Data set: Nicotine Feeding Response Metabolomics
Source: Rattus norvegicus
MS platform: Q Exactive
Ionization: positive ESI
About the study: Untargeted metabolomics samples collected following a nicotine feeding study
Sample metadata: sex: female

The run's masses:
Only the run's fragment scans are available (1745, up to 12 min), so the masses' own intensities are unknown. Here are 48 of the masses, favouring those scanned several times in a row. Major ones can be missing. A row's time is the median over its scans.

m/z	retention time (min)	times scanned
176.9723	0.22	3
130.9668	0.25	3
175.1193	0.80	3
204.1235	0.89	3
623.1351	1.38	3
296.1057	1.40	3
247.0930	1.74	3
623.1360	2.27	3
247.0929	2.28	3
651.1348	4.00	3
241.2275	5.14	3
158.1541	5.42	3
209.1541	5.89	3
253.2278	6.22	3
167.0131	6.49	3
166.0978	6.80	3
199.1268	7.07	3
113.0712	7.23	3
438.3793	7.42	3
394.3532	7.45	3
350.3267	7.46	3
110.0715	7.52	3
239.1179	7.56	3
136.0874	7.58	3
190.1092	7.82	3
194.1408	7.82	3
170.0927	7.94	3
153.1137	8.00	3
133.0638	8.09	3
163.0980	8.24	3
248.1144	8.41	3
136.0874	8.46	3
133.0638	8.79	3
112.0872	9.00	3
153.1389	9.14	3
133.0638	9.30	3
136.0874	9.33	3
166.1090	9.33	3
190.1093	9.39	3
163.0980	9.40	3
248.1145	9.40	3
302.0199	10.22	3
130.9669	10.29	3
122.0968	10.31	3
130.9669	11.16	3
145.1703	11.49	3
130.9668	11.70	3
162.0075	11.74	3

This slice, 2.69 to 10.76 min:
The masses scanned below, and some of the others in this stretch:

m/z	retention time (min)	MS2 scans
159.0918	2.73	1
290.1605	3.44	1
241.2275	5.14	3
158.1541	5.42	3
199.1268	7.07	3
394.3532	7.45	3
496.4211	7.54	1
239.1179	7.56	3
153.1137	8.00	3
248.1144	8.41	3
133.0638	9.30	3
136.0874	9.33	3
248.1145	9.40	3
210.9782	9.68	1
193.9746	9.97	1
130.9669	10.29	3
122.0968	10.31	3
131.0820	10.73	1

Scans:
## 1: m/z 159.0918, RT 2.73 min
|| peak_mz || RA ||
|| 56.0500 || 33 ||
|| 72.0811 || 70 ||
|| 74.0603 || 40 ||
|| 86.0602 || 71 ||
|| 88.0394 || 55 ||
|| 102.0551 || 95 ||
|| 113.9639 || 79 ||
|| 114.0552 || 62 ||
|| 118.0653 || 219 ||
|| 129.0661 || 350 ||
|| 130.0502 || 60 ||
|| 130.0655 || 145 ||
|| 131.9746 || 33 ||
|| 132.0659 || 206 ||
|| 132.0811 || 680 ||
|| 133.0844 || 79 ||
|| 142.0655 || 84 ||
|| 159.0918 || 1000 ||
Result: Composition C10H11N2+; not identified further. Confidence 0.99.
Assigned peaks:
- 159.0918: C10H11N2+ precursor
- 142.0655: C10H8N+ (loss of NH3)
- 132.0811: C9H10N+ (loss of HCN)
- 130.0655: C9H8N+ (loss of CH3N)
- 118.0653: C8H8N+ (loss of C2H3N)
- 56.0500: C3H6N+ (loss of C7H5N)

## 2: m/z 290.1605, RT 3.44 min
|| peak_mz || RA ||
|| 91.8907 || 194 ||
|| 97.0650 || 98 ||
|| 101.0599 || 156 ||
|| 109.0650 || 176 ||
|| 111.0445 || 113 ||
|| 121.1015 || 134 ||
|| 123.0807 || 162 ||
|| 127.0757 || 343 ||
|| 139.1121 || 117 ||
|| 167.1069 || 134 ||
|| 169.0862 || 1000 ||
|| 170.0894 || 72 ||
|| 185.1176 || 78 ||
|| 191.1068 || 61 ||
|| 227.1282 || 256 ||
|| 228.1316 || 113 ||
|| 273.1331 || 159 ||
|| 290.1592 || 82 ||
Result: C13H24NO6+; most likely C13H20O6 as [M+NH4]+. No structure assigned. Confidence 0.90.
Chance of each structure for C13H20O6 [M+NH4]+:
- 6,8-dioxotridecanedioic acid, O=C(O)CCCCC(=O)CC(=O)CCCCC(=O)O, p=0.05
- CCC1CC(=O)OC(C)CC(=O)OC(C)CC(=O)O1, p=0.03
- CC(C)(CC(=O)CC(=O)CC(C)(C)C(=O)O)C(=O)O (in silico), p=0.03
- other, p=0.89
Assigned peaks:
- 290.1592: C13H24NO6+ precursor
- 273.1331: C13H21O6+ (loss of NH3)
- 227.1282: C12H19O4+ (loss of CH5NO2)
- 191.1068: C12H15O2+
- 185.1176: C10H17O3+ (loss of C3H7NO3)
- 169.0862: C9H13O3+ (loss of C4H11NO3)
- 167.1069: C10H15O2+ (loss of C3H9NO4)
- 139.1121: C9H15O+ (loss of C4H9NO5)
- 127.0757: C7H11O2+ (loss of C6H13NO4)
- 123.0807: C8H11O+ (loss of C5H13NO5)
- 121.1015: C9H13+ (loss of C4H11NO6)
- 111.0445: C6H7O2+ (loss of C7H17NO4)
- 109.0650: C7H9O+ (loss of C6H15NO5)
- 101.0599: C5H9O2+ (loss of C8H15NO4)
- 97.0650: C6H9O+ (loss of C7H15NO5)

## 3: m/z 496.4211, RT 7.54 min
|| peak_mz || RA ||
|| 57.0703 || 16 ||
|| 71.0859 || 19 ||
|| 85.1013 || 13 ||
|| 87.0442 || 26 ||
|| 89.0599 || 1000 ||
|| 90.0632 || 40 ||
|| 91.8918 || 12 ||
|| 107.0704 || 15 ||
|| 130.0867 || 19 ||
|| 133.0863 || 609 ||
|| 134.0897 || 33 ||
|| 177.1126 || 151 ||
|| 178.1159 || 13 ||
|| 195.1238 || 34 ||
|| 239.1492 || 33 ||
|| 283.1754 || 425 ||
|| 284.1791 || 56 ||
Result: [M+NH4]+ of C26H54O7; a weak lead is 3,6,9,12,15,18-Hexaoxadotriacontan-1-ol, CCCCCCCCCCCCCCOCCOCCOCCOCCOCCOCCO or something close to it. Confidence 0.56. Likely class: Organooxygen compounds.
Assigned peaks:
- 283.1754: C12H27O7+

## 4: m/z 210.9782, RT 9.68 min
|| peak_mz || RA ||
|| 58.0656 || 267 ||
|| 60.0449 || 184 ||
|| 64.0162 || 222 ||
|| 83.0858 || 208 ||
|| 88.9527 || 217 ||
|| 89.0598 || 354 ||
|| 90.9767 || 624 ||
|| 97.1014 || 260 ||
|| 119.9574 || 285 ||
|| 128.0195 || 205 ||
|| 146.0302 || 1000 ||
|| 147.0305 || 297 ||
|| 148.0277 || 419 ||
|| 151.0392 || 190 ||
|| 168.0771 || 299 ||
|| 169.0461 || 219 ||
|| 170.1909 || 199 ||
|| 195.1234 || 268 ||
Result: No confident formula. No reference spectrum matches.

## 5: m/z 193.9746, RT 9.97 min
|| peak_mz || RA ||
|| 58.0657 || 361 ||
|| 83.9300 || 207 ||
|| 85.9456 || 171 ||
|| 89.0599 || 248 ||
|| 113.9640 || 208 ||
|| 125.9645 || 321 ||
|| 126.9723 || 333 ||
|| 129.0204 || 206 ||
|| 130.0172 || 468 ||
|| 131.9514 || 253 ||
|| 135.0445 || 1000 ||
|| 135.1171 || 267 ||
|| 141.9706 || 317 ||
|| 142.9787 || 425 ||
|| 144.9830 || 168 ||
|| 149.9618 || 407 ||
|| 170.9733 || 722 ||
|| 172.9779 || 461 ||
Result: Reads as inorganic or metal-containing ion. Confidence 0.65.

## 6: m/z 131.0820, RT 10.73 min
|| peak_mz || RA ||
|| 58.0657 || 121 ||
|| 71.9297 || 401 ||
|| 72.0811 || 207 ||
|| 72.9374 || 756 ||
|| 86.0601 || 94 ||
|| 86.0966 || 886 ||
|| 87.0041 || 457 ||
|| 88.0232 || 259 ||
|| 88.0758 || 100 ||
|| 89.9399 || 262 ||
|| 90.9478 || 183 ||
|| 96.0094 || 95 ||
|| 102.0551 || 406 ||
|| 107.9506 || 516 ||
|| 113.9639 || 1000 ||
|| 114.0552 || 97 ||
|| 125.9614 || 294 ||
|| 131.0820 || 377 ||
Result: Composition C5H11N2O2+; not identified further. Some main peaks are unassigned, so the spectrum may be mixed.

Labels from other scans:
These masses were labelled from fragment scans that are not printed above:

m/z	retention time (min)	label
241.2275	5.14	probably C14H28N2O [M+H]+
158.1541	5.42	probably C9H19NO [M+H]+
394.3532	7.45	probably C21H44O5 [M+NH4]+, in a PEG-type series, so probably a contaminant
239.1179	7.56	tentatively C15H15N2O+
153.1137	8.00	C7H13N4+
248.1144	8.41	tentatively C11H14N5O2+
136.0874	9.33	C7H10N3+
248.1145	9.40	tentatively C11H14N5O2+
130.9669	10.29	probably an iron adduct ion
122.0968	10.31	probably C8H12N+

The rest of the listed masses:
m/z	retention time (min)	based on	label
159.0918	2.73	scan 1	C10H11N2+
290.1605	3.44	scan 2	probably C13H20O6 [M+NH4]+
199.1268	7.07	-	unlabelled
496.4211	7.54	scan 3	tentatively 3,6,9,12,15,18-Hexaoxadotriacontan-1-ol or an isomer, C26H54O7 [M+NH4]+, usually a lab contaminant
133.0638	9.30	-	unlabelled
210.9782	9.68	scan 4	unlabelled
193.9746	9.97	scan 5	probably an inorganic or metal-containing ion
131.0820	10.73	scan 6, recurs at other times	probably C5H11N2O2+ (the spectrum may be mixed) (perhaps background, or a peak's tail)